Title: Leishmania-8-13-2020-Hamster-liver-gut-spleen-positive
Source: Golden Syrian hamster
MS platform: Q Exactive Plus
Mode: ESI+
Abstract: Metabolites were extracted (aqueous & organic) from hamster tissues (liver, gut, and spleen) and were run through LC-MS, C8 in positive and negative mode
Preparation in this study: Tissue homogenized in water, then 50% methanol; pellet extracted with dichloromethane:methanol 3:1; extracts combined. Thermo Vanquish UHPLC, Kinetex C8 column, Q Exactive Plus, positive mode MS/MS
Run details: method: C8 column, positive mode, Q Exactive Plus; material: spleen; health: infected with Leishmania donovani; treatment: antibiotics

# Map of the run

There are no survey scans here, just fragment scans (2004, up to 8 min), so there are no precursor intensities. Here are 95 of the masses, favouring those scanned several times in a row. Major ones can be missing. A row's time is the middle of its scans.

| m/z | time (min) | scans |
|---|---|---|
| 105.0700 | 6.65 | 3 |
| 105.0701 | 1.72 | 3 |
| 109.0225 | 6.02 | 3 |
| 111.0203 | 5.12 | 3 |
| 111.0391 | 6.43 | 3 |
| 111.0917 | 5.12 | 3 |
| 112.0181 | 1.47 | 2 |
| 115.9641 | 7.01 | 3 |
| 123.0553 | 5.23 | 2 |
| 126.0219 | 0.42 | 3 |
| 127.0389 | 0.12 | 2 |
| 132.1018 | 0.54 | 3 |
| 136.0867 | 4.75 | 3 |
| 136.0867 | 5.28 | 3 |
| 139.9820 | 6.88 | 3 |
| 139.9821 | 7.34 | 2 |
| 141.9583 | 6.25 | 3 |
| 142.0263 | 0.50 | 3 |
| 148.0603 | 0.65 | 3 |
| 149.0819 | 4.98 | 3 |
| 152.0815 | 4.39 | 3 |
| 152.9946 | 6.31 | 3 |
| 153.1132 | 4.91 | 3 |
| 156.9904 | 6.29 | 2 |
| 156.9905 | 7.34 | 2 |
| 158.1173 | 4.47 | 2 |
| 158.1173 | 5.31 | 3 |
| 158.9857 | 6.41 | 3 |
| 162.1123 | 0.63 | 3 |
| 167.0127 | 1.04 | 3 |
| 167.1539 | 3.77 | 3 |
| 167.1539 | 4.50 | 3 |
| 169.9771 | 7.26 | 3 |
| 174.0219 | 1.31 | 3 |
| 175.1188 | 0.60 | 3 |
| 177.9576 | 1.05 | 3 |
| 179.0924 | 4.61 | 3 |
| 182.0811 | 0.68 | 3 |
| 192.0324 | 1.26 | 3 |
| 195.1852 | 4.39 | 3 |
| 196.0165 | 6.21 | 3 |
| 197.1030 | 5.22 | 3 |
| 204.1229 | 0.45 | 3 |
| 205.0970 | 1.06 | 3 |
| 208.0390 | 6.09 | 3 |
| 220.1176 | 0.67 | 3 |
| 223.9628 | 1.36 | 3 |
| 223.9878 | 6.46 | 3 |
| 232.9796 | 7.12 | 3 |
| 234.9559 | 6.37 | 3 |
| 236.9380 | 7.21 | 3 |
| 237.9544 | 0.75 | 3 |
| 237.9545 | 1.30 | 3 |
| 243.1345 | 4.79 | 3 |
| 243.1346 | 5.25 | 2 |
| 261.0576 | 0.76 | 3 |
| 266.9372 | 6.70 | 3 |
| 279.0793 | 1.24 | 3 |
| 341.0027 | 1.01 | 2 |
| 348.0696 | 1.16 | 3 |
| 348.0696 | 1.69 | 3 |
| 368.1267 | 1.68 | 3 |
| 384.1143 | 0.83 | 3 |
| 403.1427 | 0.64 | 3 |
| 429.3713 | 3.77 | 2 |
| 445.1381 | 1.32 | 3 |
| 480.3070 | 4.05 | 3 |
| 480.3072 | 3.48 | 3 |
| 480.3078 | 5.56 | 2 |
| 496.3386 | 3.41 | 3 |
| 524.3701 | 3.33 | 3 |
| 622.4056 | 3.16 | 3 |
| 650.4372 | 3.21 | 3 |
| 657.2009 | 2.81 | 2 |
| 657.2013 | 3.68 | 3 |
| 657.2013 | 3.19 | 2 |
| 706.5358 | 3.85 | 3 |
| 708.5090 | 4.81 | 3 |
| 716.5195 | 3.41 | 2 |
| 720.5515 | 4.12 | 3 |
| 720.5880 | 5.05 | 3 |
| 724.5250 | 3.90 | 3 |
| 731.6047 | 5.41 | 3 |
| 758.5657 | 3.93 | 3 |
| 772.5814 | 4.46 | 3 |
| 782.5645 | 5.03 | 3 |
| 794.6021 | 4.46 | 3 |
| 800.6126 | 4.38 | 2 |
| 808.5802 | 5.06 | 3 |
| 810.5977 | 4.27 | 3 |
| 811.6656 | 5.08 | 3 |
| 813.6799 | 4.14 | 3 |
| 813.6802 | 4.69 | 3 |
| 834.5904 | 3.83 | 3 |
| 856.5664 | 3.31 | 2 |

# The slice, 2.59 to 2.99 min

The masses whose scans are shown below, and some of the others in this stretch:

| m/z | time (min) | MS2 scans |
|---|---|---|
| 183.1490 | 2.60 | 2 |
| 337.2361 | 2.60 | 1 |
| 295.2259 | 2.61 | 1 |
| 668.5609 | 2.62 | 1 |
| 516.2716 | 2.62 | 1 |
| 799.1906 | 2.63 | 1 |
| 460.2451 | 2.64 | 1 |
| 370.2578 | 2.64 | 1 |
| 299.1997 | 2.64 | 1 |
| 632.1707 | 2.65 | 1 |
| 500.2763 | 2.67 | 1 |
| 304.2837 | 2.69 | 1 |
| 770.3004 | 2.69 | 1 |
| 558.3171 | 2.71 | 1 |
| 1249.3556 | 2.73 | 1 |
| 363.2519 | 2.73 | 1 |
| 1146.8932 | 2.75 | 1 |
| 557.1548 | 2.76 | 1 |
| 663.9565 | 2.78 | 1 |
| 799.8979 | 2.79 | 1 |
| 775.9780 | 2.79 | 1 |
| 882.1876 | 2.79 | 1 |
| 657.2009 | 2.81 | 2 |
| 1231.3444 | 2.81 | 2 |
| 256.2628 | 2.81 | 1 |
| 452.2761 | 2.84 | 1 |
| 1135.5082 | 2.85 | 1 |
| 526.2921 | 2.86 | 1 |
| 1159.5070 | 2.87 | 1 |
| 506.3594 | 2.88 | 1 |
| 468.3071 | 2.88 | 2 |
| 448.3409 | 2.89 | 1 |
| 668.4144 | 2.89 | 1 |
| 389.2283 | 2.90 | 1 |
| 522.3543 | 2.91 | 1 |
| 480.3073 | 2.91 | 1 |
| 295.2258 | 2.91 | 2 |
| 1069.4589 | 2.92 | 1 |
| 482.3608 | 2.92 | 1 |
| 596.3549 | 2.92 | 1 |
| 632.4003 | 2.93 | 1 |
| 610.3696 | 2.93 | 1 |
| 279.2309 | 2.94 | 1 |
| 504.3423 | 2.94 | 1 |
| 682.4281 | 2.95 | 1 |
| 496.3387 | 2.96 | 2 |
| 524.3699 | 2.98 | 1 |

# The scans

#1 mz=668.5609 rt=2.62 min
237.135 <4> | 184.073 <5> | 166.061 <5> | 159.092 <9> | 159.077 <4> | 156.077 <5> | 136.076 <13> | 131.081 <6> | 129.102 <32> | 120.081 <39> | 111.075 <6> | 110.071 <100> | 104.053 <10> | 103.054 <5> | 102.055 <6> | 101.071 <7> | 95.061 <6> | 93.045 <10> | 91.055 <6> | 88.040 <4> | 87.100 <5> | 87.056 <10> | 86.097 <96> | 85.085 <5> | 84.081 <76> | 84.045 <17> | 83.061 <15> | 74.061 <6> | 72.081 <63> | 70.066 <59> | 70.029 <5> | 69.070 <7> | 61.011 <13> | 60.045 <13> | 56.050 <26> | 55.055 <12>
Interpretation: Low-mass fragments fit 159.092 C10H11N2+, 156.077 C6H10N3O2+, 131.081 C5H11N2O2+, 120.081 C8H10N+, 110.071 C5H8N3+, 103.054 C8H7+, 102.055 C4H8NO2+, 101.071 C4H9N2O+, 95.061 C5H7N2+, 93.045 C5H5N2+, 91.055 C7H7+, 87.056 C3H7N2O+, 86.097 C5H12N+, 84.081 C5H10N+, 84.045 C4H6NO+, 83.061 C4H7N2+, 74.061 C3H8NO+, 72.081 C4H10N+, 70.066 C4H8N+, 70.029 C3H4NO+, 69.070 C5H9+, 60.045 C2H6NO+, 56.050 C3H6N+, 55.055 C4H7+. Commonly read as 120.081 (phenylalanine immonium), 110.071 (histidine immonium), 84.081 (lysine or pipecolate immonium), though other structures fit. Formula: undetermined. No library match.

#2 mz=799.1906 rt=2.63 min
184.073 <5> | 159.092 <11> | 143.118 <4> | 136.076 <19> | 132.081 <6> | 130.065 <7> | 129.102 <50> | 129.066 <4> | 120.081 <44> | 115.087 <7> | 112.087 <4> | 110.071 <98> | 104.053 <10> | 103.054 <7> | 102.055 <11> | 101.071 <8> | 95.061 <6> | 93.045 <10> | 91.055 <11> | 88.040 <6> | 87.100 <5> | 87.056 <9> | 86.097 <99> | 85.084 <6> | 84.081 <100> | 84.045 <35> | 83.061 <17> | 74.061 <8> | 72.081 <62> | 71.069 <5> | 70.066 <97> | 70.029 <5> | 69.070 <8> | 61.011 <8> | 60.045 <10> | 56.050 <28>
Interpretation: Low-mass fragments fit 159.092 C10H11N2+, 132.081 C9H10N+, 130.065 C9H8N+, 120.081 C8H10N+, 115.087 C5H11N2O+, 110.071 C5H8N3+, 103.054 C8H7+, 102.055 C4H8NO2+, 101.071 C4H9N2O+, 95.061 C5H7N2+, 93.045 C5H5N2+, 91.055 C7H7+, 88.040 C3H6NO2+, 87.056 C3H7N2O+, 86.097 C5H12N+, 84.081 C5H10N+, 84.045 C4H6NO+, 83.061 C4H7N2+, 74.061 C3H8NO+, 72.081 C4H10N+, 70.066 C4H8N+, 69.070 C5H9+, 60.045 C2H6NO+, 56.050 C3H6N+. Commonly read as 120.081 (phenylalanine immonium), 110.071 (histidine immonium), 84.081 (lysine or pipecolate immonium), though other structures fit. Formula: undetermined. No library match.

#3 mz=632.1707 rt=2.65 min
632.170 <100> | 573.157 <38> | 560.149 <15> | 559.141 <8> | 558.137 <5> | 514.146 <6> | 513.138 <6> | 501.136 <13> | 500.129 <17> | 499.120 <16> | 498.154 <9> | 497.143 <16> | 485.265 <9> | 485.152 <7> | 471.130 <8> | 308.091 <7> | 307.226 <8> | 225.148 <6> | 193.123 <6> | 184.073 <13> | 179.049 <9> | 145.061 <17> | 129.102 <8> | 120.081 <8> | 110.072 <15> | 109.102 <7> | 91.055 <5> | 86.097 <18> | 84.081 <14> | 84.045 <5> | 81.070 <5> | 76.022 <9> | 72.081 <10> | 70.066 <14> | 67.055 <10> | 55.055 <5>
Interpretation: Losses from the precursor: C5H8O4 to 500.129. Low-mass fragments fit 145.061 C5H9N2O3+, 120.081 C8H10N+, 110.072 C5H8N3+, 109.102 C8H13+, 91.055 C7H7+, 86.097 C5H12N+, 84.081 C5H10N+, 84.045 C4H6NO+, 81.070 C6H9+, 72.081 C4H10N+, 70.066 C4H8N+, 67.055 C5H7+, 55.055 C4H7+. Commonly read as 120.081 (phenylalanine immonium), 110.072 (histidine immonium), 84.081 (lysine or pipecolate immonium), though other structures fit. Formula: undetermined. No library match.

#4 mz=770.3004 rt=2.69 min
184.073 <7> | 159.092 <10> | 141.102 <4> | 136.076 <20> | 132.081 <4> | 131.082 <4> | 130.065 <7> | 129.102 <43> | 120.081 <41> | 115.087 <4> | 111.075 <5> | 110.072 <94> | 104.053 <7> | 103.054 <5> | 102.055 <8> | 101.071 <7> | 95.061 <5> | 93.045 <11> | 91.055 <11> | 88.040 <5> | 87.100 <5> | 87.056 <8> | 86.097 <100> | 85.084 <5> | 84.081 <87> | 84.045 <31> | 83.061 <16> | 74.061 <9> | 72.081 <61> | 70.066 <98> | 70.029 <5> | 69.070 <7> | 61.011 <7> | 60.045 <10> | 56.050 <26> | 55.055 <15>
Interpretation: Low-mass fragments fit 159.092 C10H11N2+, 130.065 C9H8N+, 120.081 C8H10N+, 110.072 C5H8N3+, 103.054 C8H7+, 102.055 C4H8NO2+, 101.071 C4H9N2O+, 95.061 C5H7N2+, 93.045 C5H5N2+, 91.055 C7H7+, 87.056 C3H7N2O+, 86.097 C5H12N+, 84.081 C5H10N+, 84.045 C4H6NO+, 83.061 C4H7N2+, 74.061 C3H8NO+, 72.081 C4H10N+, 70.066 C4H8N+, 69.070 C5H9+, 60.045 C2H6NO+, 56.050 C3H6N+, 55.055 C4H7+. Commonly read as 120.081 (phenylalanine immonium), 110.072 (histidine immonium), 84.081 (lysine or pipecolate immonium), though other structures fit. Formula: undetermined. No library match.

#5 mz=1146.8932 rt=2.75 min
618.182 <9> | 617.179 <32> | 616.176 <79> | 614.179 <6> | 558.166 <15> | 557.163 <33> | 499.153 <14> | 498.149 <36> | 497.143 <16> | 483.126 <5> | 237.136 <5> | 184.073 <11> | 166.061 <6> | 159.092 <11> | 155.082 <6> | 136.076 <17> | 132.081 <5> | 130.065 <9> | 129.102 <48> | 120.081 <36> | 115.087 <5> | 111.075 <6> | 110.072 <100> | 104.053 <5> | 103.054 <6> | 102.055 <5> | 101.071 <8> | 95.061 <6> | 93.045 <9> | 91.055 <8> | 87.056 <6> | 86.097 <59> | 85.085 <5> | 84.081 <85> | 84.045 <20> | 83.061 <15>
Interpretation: Low-mass fragments fit 159.092 C10H11N2+, 132.081 C9H10N+, 130.065 C9H8N+, 120.081 C8H10N+, 115.087 C5H11N2O+, 110.072 C5H8N3+, 103.054 C8H7+, 102.055 C4H8NO2+, 101.071 C4H9N2O+, 95.061 C5H7N2+, 93.045 C5H5N2+, 91.055 C7H7+, 87.056 C3H7N2O+, 86.097 C5H12N+, 84.081 C5H10N+, 84.045 C4H6NO+, 83.061 C4H7N2+. Commonly read as 120.081 (phenylalanine immonium), 110.072 (histidine immonium), 84.081 (lysine or pipecolate immonium), though other structures fit. Formula: undetermined. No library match.

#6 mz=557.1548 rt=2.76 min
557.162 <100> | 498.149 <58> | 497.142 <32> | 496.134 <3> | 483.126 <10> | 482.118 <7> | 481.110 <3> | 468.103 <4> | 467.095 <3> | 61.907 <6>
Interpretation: Ranked ion formulas (unconfirmed): C33H26NaO7+, score 0.36. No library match.

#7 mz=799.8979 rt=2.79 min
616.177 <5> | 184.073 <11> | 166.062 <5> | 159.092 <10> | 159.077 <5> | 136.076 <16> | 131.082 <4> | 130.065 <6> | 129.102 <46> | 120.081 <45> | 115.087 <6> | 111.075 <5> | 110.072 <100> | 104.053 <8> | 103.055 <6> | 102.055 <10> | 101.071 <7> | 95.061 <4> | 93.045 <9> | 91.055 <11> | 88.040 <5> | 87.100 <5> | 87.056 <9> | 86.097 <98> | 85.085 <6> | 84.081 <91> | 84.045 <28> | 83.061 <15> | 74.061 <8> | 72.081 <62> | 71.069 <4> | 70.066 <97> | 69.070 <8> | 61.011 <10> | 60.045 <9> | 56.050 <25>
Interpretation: Low-mass fragments fit 159.092 C10H11N2+, 159.077 C6H11N2O3+, 136.076 C8H10NO+, 130.065 C9H8N+, 120.081 C8H10N+, 115.087 C5H11N2O+, 110.072 C5H8N3+, 103.055 C8H7+, 102.055 C4H8NO2+, 101.071 C4H9N2O+, 93.045 C5H5N2+, 91.055 C7H7+, 87.056 C3H7N2O+, 86.097 C5H12N+, 84.081 C5H10N+, 84.045 C4H6NO+, 83.061 C4H7N2+, 74.061 C3H8NO+, 72.081 C4H10N+, 70.066 C4H8N+, 69.070 C5H9+, 60.045 C2H6NO+, 56.050 C3H6N+. Commonly read as 136.076 (tyrosine immonium), 120.081 (phenylalanine immonium), 110.072 (histidine immonium), though other structures fit. Formula: undetermined. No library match.

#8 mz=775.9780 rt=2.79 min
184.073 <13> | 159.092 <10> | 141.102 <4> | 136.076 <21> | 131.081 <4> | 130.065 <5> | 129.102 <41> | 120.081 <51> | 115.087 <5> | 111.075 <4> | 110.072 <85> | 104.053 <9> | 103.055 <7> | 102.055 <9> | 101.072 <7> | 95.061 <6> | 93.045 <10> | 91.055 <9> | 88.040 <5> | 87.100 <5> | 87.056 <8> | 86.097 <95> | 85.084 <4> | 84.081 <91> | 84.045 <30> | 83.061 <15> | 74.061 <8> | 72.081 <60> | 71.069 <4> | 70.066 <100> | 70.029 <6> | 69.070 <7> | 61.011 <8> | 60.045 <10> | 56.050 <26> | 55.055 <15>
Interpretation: Low-mass fragments fit 159.092 C10H11N2+, 120.081 C8H10N+, 110.072 C5H8N3+, 103.055 C8H7+, 102.055 C4H8NO2+, 101.072 C4H9N2O+, 95.061 C5H7N2+, 93.045 C5H5N2+, 91.055 C7H7+, 87.056 C3H7N2O+, 86.097 C5H12N+, 84.081 C5H10N+, 84.045 C4H6NO+, 83.061 C4H7N2+, 74.061 C3H8NO+, 72.081 C4H10N+, 70.066 C4H8N+, 70.029 C3H4NO+, 69.070 C5H9+, 60.045 C2H6NO+, 56.050 C3H6N+, 55.055 C4H7+. Commonly read as 120.081 (phenylalanine immonium), 110.072 (histidine immonium), 84.081 (lysine or pipecolate immonium), though other structures fit. Formula: undetermined. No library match.

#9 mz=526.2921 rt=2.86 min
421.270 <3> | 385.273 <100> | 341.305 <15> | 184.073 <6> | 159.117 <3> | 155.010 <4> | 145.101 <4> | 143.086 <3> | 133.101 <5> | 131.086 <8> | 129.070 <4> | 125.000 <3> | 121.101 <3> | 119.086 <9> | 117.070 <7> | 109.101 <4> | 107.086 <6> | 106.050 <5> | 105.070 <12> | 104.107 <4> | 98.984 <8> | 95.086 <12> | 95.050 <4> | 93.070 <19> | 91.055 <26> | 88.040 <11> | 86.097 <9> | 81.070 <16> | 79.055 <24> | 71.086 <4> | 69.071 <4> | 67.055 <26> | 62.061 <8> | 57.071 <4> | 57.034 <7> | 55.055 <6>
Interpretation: The ion is C27H45NO7P+. Estimated probability 1.00. Likely class: Glycerophospholipids.
Annotated peaks:
  341.305 = C21H41O3+
  184.073 = C5H15NO4P+
  155.010 = C3H8O5P+
  133.101 = C10H13+
  131.086 = C10H11+
  119.086 = C9H11+
  117.070 = C9H9+
  107.086 = C8H11+
  106.050 = C3H8NO3+
  105.070 = C8H9+
  104.107 = C5H14NO+
  98.984 = H4O4P+
  95.086 = C7H11+
  95.050 = C6H7O+
  93.070 = C7H9+
  91.055 = C7H7+
  88.040 = C3H6NO2+
  86.097 = C5H12N+
  81.070 = C6H9+
  79.055 = C6H7+
  69.071 = C5H9+
  67.055 = C5H7+
  62.061 = C2H8NO+
  57.071 = C4H9+
  57.034 = C3H5O+
  55.055 = C4H7+

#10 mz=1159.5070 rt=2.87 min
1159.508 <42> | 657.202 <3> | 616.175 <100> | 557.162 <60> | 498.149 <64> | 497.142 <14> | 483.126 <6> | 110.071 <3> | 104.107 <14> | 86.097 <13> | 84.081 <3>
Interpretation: Low-mass fragments fit 104.107 C5H14NO+, 86.097 C5H12N+. Formula: undetermined. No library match.

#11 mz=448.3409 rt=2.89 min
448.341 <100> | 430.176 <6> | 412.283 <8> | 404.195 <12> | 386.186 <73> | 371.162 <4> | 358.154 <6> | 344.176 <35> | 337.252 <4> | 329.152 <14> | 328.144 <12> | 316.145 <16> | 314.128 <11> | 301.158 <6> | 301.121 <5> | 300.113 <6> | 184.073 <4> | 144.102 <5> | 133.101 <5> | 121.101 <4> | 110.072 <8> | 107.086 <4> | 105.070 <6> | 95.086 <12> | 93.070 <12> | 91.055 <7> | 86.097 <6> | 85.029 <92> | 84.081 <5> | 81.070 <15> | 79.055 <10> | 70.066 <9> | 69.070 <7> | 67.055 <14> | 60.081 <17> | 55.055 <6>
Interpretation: The ion is C27H46NO4+.

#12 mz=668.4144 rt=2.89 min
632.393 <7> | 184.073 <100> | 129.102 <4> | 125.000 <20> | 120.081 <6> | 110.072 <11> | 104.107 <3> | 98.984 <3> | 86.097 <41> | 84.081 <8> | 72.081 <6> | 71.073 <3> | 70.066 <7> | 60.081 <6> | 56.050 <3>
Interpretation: Low-mass fragments fit 120.081 C8H10N+, 110.072 C5H8N3+, 86.097 C5H12N+, 84.081 C5H10N+, 72.081 C4H10N+, 70.066 C4H8N+, 60.081 C3H10N+. Formula: undetermined. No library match.

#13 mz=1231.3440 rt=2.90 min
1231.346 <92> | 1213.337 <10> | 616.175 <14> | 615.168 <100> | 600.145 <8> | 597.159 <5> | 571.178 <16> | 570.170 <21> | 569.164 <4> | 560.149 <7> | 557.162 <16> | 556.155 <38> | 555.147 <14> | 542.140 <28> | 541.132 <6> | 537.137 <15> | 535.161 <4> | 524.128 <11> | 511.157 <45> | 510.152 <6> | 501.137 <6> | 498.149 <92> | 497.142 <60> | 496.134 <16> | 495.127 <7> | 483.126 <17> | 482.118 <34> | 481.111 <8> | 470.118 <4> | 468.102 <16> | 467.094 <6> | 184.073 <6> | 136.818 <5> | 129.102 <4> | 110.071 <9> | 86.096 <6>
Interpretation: Low-mass fragments fit 110.071 C5H8N3+, 86.096 C5H12N+. Formula: undetermined. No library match.

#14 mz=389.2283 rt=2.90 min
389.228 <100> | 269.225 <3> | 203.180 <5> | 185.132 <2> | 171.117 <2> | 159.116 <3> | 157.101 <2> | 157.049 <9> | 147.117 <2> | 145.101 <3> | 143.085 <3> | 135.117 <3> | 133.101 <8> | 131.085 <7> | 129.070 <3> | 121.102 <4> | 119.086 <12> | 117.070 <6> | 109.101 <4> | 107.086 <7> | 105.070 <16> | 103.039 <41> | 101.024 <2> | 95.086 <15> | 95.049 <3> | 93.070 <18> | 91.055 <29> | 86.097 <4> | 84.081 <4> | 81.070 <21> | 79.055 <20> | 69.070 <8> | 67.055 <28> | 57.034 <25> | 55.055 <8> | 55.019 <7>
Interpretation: Low-mass fragments fit 171.117 C13H15+, 159.116 C12H15+, 157.101 C12H13+, 147.117 C11H15+, 145.101 C11H13+, 143.085 C11H11+, 135.117 C10H15+, 133.101 C10H13+, 131.085 C10H11+, 129.070 C10H9+, 121.102 C9H13+, 119.086 C9H11+, 117.070 C9H9+, 109.101 C8H13+, 107.086 C8H11+, 105.070 C8H9+, 103.039 C4H7O3+, 101.024 C4H5O3+, 95.086 C7H11+, 93.070 C7H9+, 91.055 C7H7+, 86.097 C5H12N+, 84.081 C5H10N+, 81.070 C6H9+, 79.055 C6H7+, 69.070 C5H9+, 67.055 C5H7+, 57.034 C3H5O+, 55.055 C4H7+, 55.019 C3H3O+. Commonly read as 91.055 (benzyl or tropylium), though other structures fit. Ranked ion formulas (unconfirmed): C18H33N2O7+, score 0.15. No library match.

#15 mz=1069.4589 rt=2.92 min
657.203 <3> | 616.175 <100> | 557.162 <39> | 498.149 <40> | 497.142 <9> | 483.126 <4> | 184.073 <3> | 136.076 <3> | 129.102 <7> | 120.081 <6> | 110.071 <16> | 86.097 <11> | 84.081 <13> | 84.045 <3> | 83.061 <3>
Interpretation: Low-mass fragments fit 120.081 C8H10N+, 110.071 C5H8N3+, 86.097 C5H12N+, 84.081 C5H10N+. Commonly read as 110.071 (histidine immonium), though other structures fit. Formula: undetermined. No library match.

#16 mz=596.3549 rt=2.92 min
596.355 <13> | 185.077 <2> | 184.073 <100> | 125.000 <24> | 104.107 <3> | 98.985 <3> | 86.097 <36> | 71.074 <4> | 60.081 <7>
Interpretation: Probably PC 20:1;O2, C28H54NO10P, as [M+H]+. Estimated probability 0.78.
Annotated peaks:
  596.355 = C28H55NO10P+ precursor
  184.073 = C5H15NO4P+
  125.000 = C2H6O4P+
  86.097 = C5H12N+
  60.081 = C3H10N+

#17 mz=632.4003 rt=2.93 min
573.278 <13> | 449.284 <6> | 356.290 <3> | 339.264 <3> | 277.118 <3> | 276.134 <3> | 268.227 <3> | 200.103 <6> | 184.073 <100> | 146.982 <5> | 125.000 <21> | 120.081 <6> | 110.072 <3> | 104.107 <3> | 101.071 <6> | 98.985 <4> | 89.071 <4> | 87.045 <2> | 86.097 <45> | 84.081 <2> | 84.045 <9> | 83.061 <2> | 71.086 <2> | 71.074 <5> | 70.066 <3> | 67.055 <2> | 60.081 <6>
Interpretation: Low-mass fragments fit 120.081 C8H10N+, 101.071 C4H9N2O+, 86.097 C5H12N+, 84.045 C4H6NO+, 60.081 C3H10N+. Formula: undetermined. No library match.

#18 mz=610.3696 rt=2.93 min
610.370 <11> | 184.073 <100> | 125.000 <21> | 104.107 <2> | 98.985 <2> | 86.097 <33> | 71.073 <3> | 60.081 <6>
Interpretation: A weak lead: PC 21:1;O2, C29H56NO10P, [M+H]+. Estimated probability 0.97.
Annotated peaks:
  610.370 = C29H57NO10P+ precursor
  184.073 = C5H15NO4P+
  125.000 = C2H6O4P+
  86.097 = C5H12N+
  60.081 = C3H10N+

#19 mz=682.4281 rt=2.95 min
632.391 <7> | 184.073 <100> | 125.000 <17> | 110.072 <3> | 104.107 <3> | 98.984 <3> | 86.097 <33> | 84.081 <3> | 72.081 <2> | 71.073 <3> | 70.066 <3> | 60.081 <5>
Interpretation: Best ion formula, uncertain: C33H65NO11P+. This ion alone may not settle the call. Estimated probability 0.56.
Annotated peaks:
  632.391 = C32H59NO9P+
  184.073 = C5H15NO4P+
  125.000 = C2H6O4P+
  86.097 = C5H12N+
  60.081 = C3H10N+

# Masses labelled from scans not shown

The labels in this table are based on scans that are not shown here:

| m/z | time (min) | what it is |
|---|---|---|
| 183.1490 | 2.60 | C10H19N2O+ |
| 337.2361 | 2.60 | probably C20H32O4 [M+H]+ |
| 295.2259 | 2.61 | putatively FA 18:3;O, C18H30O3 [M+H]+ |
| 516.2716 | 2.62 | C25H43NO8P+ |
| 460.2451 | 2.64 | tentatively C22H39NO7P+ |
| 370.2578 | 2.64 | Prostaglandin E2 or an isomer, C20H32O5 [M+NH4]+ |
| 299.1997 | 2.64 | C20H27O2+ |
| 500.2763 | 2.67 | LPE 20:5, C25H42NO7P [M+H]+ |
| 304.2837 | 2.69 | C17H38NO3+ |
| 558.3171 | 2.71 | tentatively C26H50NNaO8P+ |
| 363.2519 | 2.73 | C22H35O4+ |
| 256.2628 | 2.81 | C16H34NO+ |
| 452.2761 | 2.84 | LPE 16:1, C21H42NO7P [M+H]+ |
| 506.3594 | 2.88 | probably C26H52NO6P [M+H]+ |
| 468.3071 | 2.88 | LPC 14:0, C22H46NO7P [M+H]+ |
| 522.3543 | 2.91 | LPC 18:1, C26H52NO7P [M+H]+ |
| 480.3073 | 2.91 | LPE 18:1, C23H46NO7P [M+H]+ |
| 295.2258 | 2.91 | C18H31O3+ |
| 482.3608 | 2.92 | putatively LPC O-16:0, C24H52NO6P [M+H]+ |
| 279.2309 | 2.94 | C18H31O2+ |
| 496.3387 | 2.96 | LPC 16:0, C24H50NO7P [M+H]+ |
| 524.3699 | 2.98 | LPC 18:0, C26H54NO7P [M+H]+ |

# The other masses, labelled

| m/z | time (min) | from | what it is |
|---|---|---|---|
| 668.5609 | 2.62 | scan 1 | not assigned |
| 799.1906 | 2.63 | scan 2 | not assigned |
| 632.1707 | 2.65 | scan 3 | not assigned |
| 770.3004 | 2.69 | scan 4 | not assigned |
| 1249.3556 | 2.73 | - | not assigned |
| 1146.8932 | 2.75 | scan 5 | not assigned |
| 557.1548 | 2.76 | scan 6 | not assigned |
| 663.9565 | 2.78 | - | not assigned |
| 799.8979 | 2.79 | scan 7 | not assigned |
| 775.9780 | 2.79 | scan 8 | not assigned |
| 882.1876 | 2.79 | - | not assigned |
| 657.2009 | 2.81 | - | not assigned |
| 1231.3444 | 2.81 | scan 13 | not assigned |
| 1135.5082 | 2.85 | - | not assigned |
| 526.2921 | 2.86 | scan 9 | C27H45NO7P+ |
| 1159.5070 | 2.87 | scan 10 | not assigned |
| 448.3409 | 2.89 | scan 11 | probably C27H46NO4+ |
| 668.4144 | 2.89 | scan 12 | not assigned |
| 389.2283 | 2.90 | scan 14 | not assigned |
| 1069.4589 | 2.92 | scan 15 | not assigned |
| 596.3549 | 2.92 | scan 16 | likely PC 20:1;O2, C28H54NO10P [M+H]+ |
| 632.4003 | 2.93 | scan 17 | not assigned |
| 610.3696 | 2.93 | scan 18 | tentatively PC 21:1;O2, C29H56NO10P [M+H]+ |
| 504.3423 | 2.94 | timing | probably [M+Na]+ of the molecule that gives 482.3608 (putatively LPC O-16:0) |
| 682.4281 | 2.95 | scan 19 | tentatively C33H65NO11P+ |

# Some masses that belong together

- At 2.92 min, 2 masses probably come from one molecule, putatively LPC O-16:0 (C24H52NO6P): 482.3608 [M+H]+ and 504.3423 [M+Na]+.